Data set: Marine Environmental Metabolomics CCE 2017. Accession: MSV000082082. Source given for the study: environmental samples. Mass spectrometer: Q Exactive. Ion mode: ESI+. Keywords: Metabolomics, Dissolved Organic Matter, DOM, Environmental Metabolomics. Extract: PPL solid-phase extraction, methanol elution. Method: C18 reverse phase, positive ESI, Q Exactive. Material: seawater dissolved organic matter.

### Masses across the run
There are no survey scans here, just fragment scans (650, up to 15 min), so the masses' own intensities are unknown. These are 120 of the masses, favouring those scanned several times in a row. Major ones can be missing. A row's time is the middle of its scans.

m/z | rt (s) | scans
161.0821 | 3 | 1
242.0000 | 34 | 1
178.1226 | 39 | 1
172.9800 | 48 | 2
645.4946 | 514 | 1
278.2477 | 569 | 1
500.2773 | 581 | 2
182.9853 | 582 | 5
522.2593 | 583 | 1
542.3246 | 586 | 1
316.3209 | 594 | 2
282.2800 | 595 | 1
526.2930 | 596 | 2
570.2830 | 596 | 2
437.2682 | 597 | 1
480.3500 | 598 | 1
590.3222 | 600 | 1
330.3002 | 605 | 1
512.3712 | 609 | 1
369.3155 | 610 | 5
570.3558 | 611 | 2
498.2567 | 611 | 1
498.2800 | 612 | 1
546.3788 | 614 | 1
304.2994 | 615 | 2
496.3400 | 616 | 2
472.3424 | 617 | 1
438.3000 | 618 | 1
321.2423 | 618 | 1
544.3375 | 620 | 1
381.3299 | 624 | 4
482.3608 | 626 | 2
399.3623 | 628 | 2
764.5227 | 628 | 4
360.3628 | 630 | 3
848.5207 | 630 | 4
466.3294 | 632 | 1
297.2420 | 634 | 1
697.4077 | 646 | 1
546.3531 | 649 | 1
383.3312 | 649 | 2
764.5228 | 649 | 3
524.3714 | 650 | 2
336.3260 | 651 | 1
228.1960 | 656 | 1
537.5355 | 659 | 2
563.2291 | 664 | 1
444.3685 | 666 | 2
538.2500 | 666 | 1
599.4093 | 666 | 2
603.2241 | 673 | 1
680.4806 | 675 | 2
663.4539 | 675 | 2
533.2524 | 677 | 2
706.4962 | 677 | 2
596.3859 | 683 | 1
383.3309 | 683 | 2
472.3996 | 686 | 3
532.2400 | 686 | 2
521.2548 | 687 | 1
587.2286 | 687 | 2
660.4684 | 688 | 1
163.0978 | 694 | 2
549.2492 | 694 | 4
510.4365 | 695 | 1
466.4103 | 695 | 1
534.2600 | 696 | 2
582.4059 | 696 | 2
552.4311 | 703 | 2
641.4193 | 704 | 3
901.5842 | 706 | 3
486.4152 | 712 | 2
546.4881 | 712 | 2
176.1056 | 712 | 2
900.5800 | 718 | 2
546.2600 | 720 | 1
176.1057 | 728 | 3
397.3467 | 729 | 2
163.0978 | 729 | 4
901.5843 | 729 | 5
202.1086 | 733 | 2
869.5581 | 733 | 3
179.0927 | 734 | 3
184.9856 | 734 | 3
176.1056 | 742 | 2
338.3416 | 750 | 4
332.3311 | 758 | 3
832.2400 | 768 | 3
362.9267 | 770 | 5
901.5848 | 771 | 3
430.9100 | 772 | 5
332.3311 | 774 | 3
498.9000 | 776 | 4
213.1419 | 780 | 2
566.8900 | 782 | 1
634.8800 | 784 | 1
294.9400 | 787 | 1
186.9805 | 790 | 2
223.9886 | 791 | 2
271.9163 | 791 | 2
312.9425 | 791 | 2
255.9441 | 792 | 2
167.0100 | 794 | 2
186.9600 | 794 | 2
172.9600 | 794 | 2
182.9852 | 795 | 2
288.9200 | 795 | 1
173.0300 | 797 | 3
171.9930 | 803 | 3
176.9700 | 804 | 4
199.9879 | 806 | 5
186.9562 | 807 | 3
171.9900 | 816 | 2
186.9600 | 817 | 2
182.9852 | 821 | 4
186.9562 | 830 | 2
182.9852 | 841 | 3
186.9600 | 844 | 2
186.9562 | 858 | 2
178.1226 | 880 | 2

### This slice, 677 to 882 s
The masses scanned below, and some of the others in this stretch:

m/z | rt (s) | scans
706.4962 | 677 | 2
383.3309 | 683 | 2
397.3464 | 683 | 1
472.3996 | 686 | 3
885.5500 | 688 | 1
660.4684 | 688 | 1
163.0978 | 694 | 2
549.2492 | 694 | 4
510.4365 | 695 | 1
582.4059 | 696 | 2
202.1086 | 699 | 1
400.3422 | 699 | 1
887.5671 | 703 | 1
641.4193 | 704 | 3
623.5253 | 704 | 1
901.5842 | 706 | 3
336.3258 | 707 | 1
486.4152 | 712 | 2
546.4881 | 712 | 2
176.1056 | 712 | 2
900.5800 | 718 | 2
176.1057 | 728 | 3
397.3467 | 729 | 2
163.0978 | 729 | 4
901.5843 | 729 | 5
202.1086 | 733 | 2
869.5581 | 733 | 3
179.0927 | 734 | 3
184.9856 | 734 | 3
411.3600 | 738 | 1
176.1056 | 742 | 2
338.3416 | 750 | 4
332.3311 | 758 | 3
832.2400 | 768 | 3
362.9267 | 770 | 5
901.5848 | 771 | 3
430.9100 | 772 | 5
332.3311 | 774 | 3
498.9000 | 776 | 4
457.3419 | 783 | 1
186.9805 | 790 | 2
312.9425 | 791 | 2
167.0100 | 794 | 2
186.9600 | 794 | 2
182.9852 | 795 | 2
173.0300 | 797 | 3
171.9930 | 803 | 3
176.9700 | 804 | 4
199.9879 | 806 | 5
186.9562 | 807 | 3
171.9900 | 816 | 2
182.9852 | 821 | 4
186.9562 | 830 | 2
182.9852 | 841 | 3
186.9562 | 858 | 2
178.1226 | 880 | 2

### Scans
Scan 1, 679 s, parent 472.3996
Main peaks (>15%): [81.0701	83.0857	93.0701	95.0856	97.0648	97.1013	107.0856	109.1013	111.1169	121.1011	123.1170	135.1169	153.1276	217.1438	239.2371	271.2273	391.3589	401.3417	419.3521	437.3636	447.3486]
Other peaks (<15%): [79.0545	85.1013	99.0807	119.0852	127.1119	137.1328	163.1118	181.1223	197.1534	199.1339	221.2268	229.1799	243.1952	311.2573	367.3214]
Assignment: Composition C27H54NO5+; not identified further. Confidence 0.99.
Peak assignments:
m/z 79.0545 C6H7+
m/z 81.0701 C6H9+
m/z 83.0857 C6H11+
m/z 85.1013 C6H13+
m/z 93.0701 C7H9+
m/z 95.0856 C7H11+
m/z 97.0648 C6H9O+
m/z 97.1013 C7H13+
m/z 99.0807 C6H11O+
m/z 107.0856 C8H11+
m/z 109.1013 C8H13+
m/z 111.1169 C8H15+
m/z 119.0852 C9H11+
m/z 121.1011 C9H13+
m/z 123.1170 C9H15+
m/z 127.1119 C8H15O+
m/z 135.1169 C10H15+
m/z 137.1328 C10H17+
m/z 153.1276 C10H17O+
m/z 163.1118 C11H15O+
m/z 181.1223 C11H17O2+
m/z 197.1534 C12H21O2+
m/z 199.1339 C11H19O3+
m/z 217.1438 C11H21O4+
m/z 221.2268 C16H29+
m/z 229.1799 C13H25O3+
m/z 239.2371 C16H31O+
m/z 243.1952 C14H27O3+
m/z 271.2273 C16H31O3+
m/z 367.3214 C23H43O3+ loss of C4H11NO2
m/z 401.3417 C27H45O2+
m/z 419.3521 C27H47O3+ loss of 2 H2O + NH3
m/z 437.3636 C27H49O4+ loss of H2O + NH3

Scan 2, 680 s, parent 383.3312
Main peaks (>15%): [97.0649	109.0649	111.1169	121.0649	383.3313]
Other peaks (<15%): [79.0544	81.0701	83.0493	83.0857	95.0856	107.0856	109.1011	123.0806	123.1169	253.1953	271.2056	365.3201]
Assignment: C27H43O+; most likely C27H42O as [M+H]+. No structure assigned. Confidence 0.97.
Peak assignments:
m/z 81.0701 C6H9+
m/z 83.0493 C5H7O+
m/z 95.0856 C7H11+
m/z 97.0649 C6H9O+
m/z 109.0649 C7H9O+
m/z 111.1169 C8H15+
m/z 121.0649 C8H9O+
m/z 123.0806 C8H11O+
m/z 271.2056 C19H27O+ loss of C8H16
m/z 365.3201 C27H41+ loss of H2O
m/z 383.3313 C27H43O+ (precursor)

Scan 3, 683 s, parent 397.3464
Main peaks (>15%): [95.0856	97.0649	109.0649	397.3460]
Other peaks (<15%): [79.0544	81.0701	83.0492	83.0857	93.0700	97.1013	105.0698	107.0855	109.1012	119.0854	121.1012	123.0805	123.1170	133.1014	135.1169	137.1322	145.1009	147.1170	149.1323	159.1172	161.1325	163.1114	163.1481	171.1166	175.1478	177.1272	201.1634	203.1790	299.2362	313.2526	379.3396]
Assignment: C28H45O+; most likely C28H44O as [M+H]+. No structure assigned. Confidence 0.95.
Peak assignments:
m/z 79.0544 C6H7+
m/z 81.0701 C6H9+
m/z 83.0492 C5H7O+
m/z 83.0857 C6H11+
m/z 93.0700 C7H9+
m/z 95.0856 C7H11+
m/z 97.0649 C6H9O+
m/z 97.1013 C7H13+
m/z 107.0855 C8H11+
m/z 109.0649 C7H9O+
m/z 109.1012 C8H13+
m/z 119.0854 C9H11+
m/z 121.1012 C9H13+
m/z 123.0805 C8H11O+
m/z 123.1170 C9H15+
m/z 133.1014 C10H13+
m/z 135.1169 C10H15+
m/z 147.1170 C11H15+
m/z 149.1323 C11H17+
m/z 159.1172 C12H15+
m/z 161.1325 C12H17+
m/z 175.1478 C13H19+
m/z 177.1272 C12H17O+
m/z 299.2362 C21H31O+ loss of C7H14
m/z 313.2526 C22H33O+ loss of C6H12
m/z 397.3460 C28H45O+ (precursor)

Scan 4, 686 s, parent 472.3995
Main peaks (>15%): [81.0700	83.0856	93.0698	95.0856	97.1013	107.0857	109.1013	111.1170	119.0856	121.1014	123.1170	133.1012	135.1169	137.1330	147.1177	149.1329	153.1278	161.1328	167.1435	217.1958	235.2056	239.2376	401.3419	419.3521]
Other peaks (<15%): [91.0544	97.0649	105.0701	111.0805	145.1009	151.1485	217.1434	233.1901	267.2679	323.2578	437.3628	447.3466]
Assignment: Ion formula probably C27H54NO5+. Confidence 0.89.
Peak assignments:
m/z 81.0700 C6H9+
m/z 83.0856 C6H11+
m/z 91.0544 C7H7+
m/z 93.0698 C7H9+
m/z 95.0856 C7H11+
m/z 97.0649 C6H9O+
m/z 97.1013 C7H13+
m/z 105.0701 C8H9+
m/z 107.0857 C8H11+
m/z 109.1013 C8H13+
m/z 111.0805 C7H11O+
m/z 111.1170 C8H15+
m/z 119.0856 C9H11+
m/z 121.1014 C9H13+
m/z 123.1170 C9H15+
m/z 133.1012 C10H13+
m/z 135.1169 C10H15+
m/z 137.1330 C10H17+
m/z 145.1009 C11H13+
m/z 147.1177 C11H15+
m/z 149.1329 C11H17+
m/z 151.1485 C11H19+
m/z 153.1278 C10H17O+
m/z 161.1328 C12H17+
m/z 167.1435 C11H19O+
m/z 217.1434 C11H21O4+
m/z 217.1958 C16H25+
m/z 233.1901 C16H25O+
m/z 235.2056 C16H27O+
m/z 239.2376 C16H31O+
m/z 267.2679 C18H35O+
m/z 401.3419 C27H45O2+
m/z 419.3521 C27H47O3+ loss of 2 H2O + NH3
m/z 437.3628 C27H49O4+ loss of H2O + NH3

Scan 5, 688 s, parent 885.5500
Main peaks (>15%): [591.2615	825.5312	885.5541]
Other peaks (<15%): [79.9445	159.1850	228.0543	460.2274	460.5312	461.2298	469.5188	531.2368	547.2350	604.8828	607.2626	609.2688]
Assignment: Ion formula probably C47H82O13P+. This spectrum alone may not be enough to confirm it.

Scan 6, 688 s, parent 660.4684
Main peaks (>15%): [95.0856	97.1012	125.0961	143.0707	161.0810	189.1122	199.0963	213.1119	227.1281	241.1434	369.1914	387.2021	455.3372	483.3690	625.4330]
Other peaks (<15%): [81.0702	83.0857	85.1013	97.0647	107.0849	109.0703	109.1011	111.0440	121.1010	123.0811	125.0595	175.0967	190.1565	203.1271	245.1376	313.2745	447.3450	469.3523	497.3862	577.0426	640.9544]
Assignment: Ion formula probably C35H66NO10+.
Peak assignments:
m/z 81.0702 C6H9+
m/z 83.0857 C6H11+
m/z 85.1013 C6H13+
m/z 95.0856 C7H11+
m/z 97.0647 C6H9O+
m/z 97.1012 C7H13+
m/z 107.0849 C8H11+
m/z 109.1011 C8H13+
m/z 111.0440 C6H7O2+
m/z 123.0811 C8H11O+
m/z 125.0595 C7H9O2+
m/z 125.0961 C8H13O+
m/z 143.0707 C7H11O3+
m/z 161.0810 C7H13O4+
m/z 175.0967 C8H15O4+
m/z 189.1122 C9H17O4+
m/z 199.0963 C10H15O4+
m/z 203.1271 C10H19O4+
m/z 213.1119 C11H17O4+
m/z 227.1281 C12H19O4+
m/z 241.1434 C13H21O4+
m/z 245.1376 C12H21O5+
m/z 313.2745 C19H37O3+
m/z 387.2021 C19H31O8+
m/z 455.3372 C26H47O6+
m/z 469.3523 C27H49O6+ loss of C8H17NO4
m/z 483.3690 C28H51O6+ loss of C7H15NO4
m/z 625.4330 C35H61O9+ loss of H2O + NH3

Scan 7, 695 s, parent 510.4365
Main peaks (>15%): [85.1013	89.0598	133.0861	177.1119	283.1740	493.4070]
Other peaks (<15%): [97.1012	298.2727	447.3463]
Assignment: C27H60NO7+; most likely C27H56O7 as [M+NH4]+. No structure assigned. Confidence 0.97. Likely class: Organooxygen compounds.
Ranked candidates for C27H56O7 [M+NH4]+:
CCCCCCCCCCCCCCCOCCOCCOCCOCCOCCOCCO, p=50%
something else, p=50%
Peak assignments:
m/z 85.1013 C6H13+
m/z 97.1012 C7H13+

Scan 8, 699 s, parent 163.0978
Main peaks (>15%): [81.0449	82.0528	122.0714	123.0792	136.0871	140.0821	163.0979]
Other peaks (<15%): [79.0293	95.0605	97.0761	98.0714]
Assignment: Composition C8H11N4+; not identified further. Confidence 1.00.
Peak assignments:
m/z 79.0293 C4H3N2+ loss of C4H8N2
m/z 81.0449 C4H5N2+ loss of C4H6N2
m/z 95.0605 C5H7N2+ loss of C3H4N2
m/z 97.0761 C5H9N2+ loss of C3H2N2
m/z 98.0714 C4H8N3+ loss of C4H3N
m/z 122.0714 C6H8N3+ loss of C2H3N
m/z 123.0792 C6H9N3+•
m/z 136.0871 C7H10N3+ loss of HCN
m/z 163.0979 C8H11N4+ (precursor)

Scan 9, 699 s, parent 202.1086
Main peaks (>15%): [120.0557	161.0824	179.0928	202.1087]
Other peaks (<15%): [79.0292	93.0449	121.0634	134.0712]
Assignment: Composition C10H12N5+; not identified further. Confidence 1.00.
Peak assignments:
m/z 79.0292 C4H3N2+ loss of C6H9N3
m/z 93.0449 C5H5N2+ loss of C5H7N3
m/z 120.0557 C6H6N3+ loss of C4H6N2
m/z 161.0824 C8H9N4+ loss of C2H3N
m/z 202.1087 C10H12N5+ (precursor)

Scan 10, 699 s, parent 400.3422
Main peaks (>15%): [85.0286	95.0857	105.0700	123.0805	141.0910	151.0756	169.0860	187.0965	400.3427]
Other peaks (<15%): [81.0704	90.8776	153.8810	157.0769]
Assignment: Ion formula probably C23H46NO4+. Confidence 0.81.
Peak assignments:
m/z 81.0704 C6H9+
m/z 85.0286 C4H5O2+
m/z 95.0857 C7H11+
m/z 105.0700 C8H9+
m/z 123.0805 C8H11O+
m/z 141.0910 C8H13O2+
m/z 151.0756 C9H11O2+
m/z 169.0860 C9H13O3+
m/z 187.0965 C9H15O4+
m/z 400.3427 C23H46NO4+ (precursor)

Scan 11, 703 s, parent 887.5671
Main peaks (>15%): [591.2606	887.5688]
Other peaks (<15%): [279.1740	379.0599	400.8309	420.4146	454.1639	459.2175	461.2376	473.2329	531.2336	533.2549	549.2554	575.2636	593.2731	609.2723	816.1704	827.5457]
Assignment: Ion formula probably C55H75N4O6+. Confidence 0.52. Likely class: Tetrapyrroles and derivatives.
Ranked candidates for C55H74N4O6 [M+H]+:
Bacteriochlorophyll B, CC=C1c2cc3[nH]c4c(c3C)C(=O)C(C(=O)OC)c4c3nc(cc4[nH]c(cc(n2)C1C)c(C(C)=O)c4C)C(C)C3CCC(=O)OCC=C(C)CCCC(C)CCCC(C)CCCC(C)C, p=18%
C=Cc1c(C)c2cc3nc(c4c5[nH]c(cc6nc(cc1[nH]2)C1(C)OC61CC)c(C)c5C(=O)C4C(=O)OC)C(CCC(=O)OCC=C(C)CCCC(C)CCCC(C)CCCC(C)C)C3C, p=4%
CCC1=C(C)c2cc3[nH]c(cc4nc(c5c6[nH]c(cc1n2)c(C)c6C(=O)C5C(=O)OC)C(CCC(=O)OCC=C(C)CCCC(C)CCCC(C)CCCC(C)C)C4C)c(C)c3C(C)=O, p=4%
C=Cc1c(C)c2cc3nc(c4c5[nH]c(cc6nc(cc1[nH]2)C(C)(CC)C6=O)c(C)c5C(=O)C4C(=O)OC)C(CCC(=O)OCC=C(C)CCCC(C)CCCC(C)CCCC(C)C)C3C, p=3%
something else, p=71%
Peak assignments:
m/z 279.1740 C20H23O+
m/z 533.2549 C33H33N4O3+
m/z 591.2606 C35H35N4O5+
m/z 609.2723 C35H37N4O6+
m/z 827.5457 C53H71N4O4+ loss of C2H4O2
m/z 887.5688 C55H75N4O6+ (precursor)

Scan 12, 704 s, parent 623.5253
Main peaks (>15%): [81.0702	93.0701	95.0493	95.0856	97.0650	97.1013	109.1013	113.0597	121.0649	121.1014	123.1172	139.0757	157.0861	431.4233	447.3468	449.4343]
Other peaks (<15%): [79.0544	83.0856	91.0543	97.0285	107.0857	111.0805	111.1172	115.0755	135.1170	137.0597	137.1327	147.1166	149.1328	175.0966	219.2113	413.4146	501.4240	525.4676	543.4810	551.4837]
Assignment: Ion formula probably C38H71O6+. Confidence 0.53.
Peak assignments:
m/z 79.0544 C6H7+
m/z 81.0702 C6H9+
m/z 83.0856 C6H11+
m/z 91.0543 C7H7+
m/z 93.0701 C7H9+
m/z 95.0493 C6H7O+
m/z 95.0856 C7H11+
m/z 97.0285 C5H5O2+
m/z 97.0650 C6H9O+
m/z 97.1013 C7H13+
m/z 107.0857 C8H11+
m/z 109.1013 C8H13+
m/z 111.0805 C7H11O+
m/z 111.1172 C8H15+
m/z 113.0597 C6H9O2+
m/z 115.0755 C6H11O2+
m/z 121.0649 C8H9O+
m/z 121.1014 C9H13+
m/z 123.1172 C9H15+
m/z 135.1170 C10H15+
m/z 137.0597 C8H9O2+
m/z 137.1327 C10H17+
m/z 139.0757 C8H11O2+
m/z 147.1166 C11H15+
m/z 149.1328 C11H17+
m/z 157.0861 C8H13O3+
m/z 175.0966 C8H15O4+
m/z 219.2113 C16H27+
m/z 413.4146 C30H53+
m/z 449.4343 C30H57O2+ loss of C8H14O4
m/z 525.4676 C36H61O2+
m/z 551.4837 C38H63O2+

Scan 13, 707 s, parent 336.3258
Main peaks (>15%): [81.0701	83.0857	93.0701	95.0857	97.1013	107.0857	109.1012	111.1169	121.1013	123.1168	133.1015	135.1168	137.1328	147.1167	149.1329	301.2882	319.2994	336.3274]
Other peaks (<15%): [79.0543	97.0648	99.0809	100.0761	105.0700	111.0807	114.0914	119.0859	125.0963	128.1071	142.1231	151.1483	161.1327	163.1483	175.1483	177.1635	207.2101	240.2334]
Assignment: C22H42NO+; most likely C22H41NO as [M+H]+. No structure assigned. Confidence 0.95.
Peak assignments:
m/z 79.0543 C6H7+
m/z 81.0701 C6H9+
m/z 83.0857 C6H11+
m/z 93.0701 C7H9+
m/z 95.0857 C7H11+
m/z 97.0648 C6H9O+
m/z 97.1013 C7H13+
m/z 100.0761 C5H10NO+
m/z 105.0700 C8H9+
m/z 107.0857 C8H11+
m/z 109.1012 C8H13+
m/z 111.1169 C8H15+
m/z 114.0914 C6H12NO+
m/z 119.0859 C9H11+
m/z 121.1013 C9H13+
m/z 123.1168 C9H15+
m/z 125.0963 C8H13O+
m/z 128.1071 C7H14NO+
m/z 133.1015 C10H13+
m/z 135.1168 C10H15+
m/z 137.1328 C10H17+ loss of C12H25NO
m/z 142.1231 C8H16NO+ loss of C14H26
m/z 147.1167 C11H15+
m/z 149.1329 C11H17+ loss of C11H25NO
m/z 151.1483 C11H19+ loss of C11H23NO
m/z 161.1327 C12H17+
m/z 163.1483 C12H19+ loss of C10H23NO
m/z 175.1483 C13H19+
m/z 177.1635 C13H21+ loss of C9H21NO
m/z 319.2994 C22H39O+ loss of NH3
m/z 336.3274 C22H42NO+ (precursor)

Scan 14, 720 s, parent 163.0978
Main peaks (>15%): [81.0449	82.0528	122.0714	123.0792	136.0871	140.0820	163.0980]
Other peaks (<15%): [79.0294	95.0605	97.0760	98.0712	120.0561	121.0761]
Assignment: Composition C8H11N4+; not identified further. Confidence 1.00.
Peak assignments:
m/z 79.0294 C4H3N2+ loss of C4H8N2
m/z 81.0449 C4H5N2+ loss of C4H6N2
m/z 95.0605 C5H7N2+ loss of C3H4N2
m/z 97.0760 C5H9N2+ loss of C3H2N2
m/z 98.0712 C4H8N3+ loss of C4H3N
m/z 122.0714 C6H8N3+ loss of C2H3N
m/z 123.0792 C6H9N3+•
m/z 136.0871 C7H10N3+ loss of HCN
m/z 163.0980 C8H11N4+ (precursor)

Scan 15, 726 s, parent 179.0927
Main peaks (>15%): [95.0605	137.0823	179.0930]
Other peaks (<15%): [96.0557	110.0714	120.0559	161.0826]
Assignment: Composition C8H11N4O+; not identified further. Confidence 1.00.
Peak assignments:
m/z 95.0605 C5H7N2+ loss of C3H4N2O
m/z 110.0714 C5H8N3+ loss of C3H3NO
m/z 120.0559 C6H6N3+ loss of C2H5NO
m/z 137.0823 C6H9N4+ loss of C2H2O
m/z 179.0930 C8H11N4O+ (precursor)

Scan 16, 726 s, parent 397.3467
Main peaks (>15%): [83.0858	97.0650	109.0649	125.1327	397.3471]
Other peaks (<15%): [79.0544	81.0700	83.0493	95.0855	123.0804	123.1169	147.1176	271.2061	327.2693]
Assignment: Composition C28H45O+; not identified further. Confidence 1.00. Likely class: Steroids and steroid derivatives.
Peak assignments:
m/z 81.0700 C6H9+
m/z 83.0858 C6H11+
m/z 95.0855 C7H11+
m/z 97.0650 C6H9O+
m/z 109.0649 C7H9O+
m/z 125.1327 C9H17+
m/z 271.2061 C19H27O+ loss of C9H18
m/z 397.3471 C28H45O+ (precursor)

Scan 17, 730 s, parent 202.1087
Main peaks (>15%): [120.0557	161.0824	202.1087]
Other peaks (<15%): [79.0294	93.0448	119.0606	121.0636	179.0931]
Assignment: Composition C10H12N5+; not identified further. Confidence 1.00.
Peak assignments:
m/z 93.0448 C5H5N2+ loss of C5H7N3
m/z 120.0557 C6H6N3+ loss of C4H6N2
m/z 161.0824 C8H9N4+ loss of C2H3N
m/z 202.1087 C10H12N5+ (precursor)

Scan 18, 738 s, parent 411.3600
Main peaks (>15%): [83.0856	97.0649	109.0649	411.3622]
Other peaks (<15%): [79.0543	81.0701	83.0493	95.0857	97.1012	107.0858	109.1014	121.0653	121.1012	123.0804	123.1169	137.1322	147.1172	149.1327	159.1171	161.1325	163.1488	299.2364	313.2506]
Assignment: By mass alone: 147.1172 C11H15+, 123.0804 C8H11O+, 121.1012 C9H13+, 109.1014 C8H13+, 109.0649 C7H9O+, 107.0858 C8H11+, 97.1012 C7H13+, 97.0649 C6H9O+, 95.0857 C7H11+, 83.0856 C6H11+, 81.0701 C6H9+. Candidate ion formulas, none certain: C27H48NaO+, score 0.10. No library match.

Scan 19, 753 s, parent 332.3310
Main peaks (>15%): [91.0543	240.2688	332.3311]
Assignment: [M]+ of C23H42N: Benzyl-dimethyl-tetradecylammonium, CCCCCCCCCCCCCC[N+](C)(C)Cc1ccccc1, or an isomer much like it. Confidence 0.98.
Peak assignments:
m/z 91.0543 C7H7+
m/z 240.2688 C16H34N+ loss of C7H8
m/z 332.3311 C23H42N+ (precursor)

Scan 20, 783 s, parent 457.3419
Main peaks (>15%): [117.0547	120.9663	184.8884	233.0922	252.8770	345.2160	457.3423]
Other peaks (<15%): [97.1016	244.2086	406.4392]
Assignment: [M+Na]+ of C24H51O4P, probably Tris(2-ethylhexyl)phosphate, CCCCC(CC)COP(=O)(OCC(CC)CCCC)OCC(CC)CCCC.

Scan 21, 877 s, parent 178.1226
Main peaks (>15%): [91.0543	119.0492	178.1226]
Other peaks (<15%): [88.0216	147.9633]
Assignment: Composition C11H16NO+; not identified further. Confidence 1.00.
Ranked candidates for C11H16NO [M]+:
trimethyl(phenacyl)azanium, C[N+](C)(C)CC(=O)c1ccccc1, p=51%
something else, p=49%
Peak assignments:
m/z 91.0543 C7H7+ loss of C4H9NO
m/z 119.0492 C8H7O+ loss of C3H9N
m/z 178.1226 C11H16NO+ (precursor)

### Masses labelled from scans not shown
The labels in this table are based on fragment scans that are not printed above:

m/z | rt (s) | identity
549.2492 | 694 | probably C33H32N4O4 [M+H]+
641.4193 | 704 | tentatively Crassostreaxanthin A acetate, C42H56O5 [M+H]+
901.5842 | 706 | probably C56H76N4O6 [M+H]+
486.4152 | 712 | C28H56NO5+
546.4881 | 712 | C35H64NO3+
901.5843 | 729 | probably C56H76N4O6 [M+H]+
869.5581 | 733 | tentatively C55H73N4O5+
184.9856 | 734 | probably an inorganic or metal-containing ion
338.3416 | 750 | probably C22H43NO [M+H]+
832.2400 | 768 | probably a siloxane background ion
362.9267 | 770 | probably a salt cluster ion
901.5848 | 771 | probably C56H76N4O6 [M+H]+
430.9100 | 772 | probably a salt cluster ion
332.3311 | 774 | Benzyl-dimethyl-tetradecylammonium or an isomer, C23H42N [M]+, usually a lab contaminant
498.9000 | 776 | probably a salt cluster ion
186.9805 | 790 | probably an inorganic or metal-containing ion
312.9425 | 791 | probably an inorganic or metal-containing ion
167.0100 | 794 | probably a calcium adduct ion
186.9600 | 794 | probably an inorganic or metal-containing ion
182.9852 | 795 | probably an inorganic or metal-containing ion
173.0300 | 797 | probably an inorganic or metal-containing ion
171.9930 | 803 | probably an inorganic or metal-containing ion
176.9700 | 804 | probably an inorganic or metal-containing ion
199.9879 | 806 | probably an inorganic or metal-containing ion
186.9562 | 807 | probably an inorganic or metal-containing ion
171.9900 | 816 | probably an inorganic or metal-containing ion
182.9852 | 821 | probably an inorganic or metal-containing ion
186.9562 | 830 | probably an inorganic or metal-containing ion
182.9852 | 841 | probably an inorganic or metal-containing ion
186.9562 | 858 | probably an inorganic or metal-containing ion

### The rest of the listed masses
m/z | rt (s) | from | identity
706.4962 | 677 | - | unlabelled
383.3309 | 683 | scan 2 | probably C27H42O [M+H]+
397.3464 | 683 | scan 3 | probably C28H44O [M+H]+
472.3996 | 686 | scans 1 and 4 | C27H54NO5+
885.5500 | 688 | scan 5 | tentatively C47H82O13P+
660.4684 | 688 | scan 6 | tentatively C35H66NO10+
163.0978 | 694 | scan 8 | C8H11N4+
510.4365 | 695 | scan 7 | probably C27H56O7 [M+NH4]+
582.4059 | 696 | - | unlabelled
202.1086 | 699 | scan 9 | C10H12N5+
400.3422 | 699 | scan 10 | tentatively C23H46NO4+
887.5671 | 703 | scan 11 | tentatively C55H75N4O6+
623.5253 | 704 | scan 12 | tentatively C38H71O6+
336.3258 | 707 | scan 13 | probably C22H41NO [M+H]+
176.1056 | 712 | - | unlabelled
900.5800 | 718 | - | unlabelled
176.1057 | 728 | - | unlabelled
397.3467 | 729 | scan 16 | C28H45O+
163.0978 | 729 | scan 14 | C8H11N4+
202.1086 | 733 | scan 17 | C10H12N5+
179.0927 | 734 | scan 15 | C8H11N4O+
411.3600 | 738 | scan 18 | unlabelled
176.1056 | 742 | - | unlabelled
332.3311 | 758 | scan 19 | Benzyl-dimethyl-tetradecylammonium or an isomer, C23H42N [M]+, usually a lab contaminant
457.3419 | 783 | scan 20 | likely Tris(2-ethylhexyl)phosphate, C24H51O4P [M+Na]+, usually a lab contaminant
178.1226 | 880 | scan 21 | C11H16NO+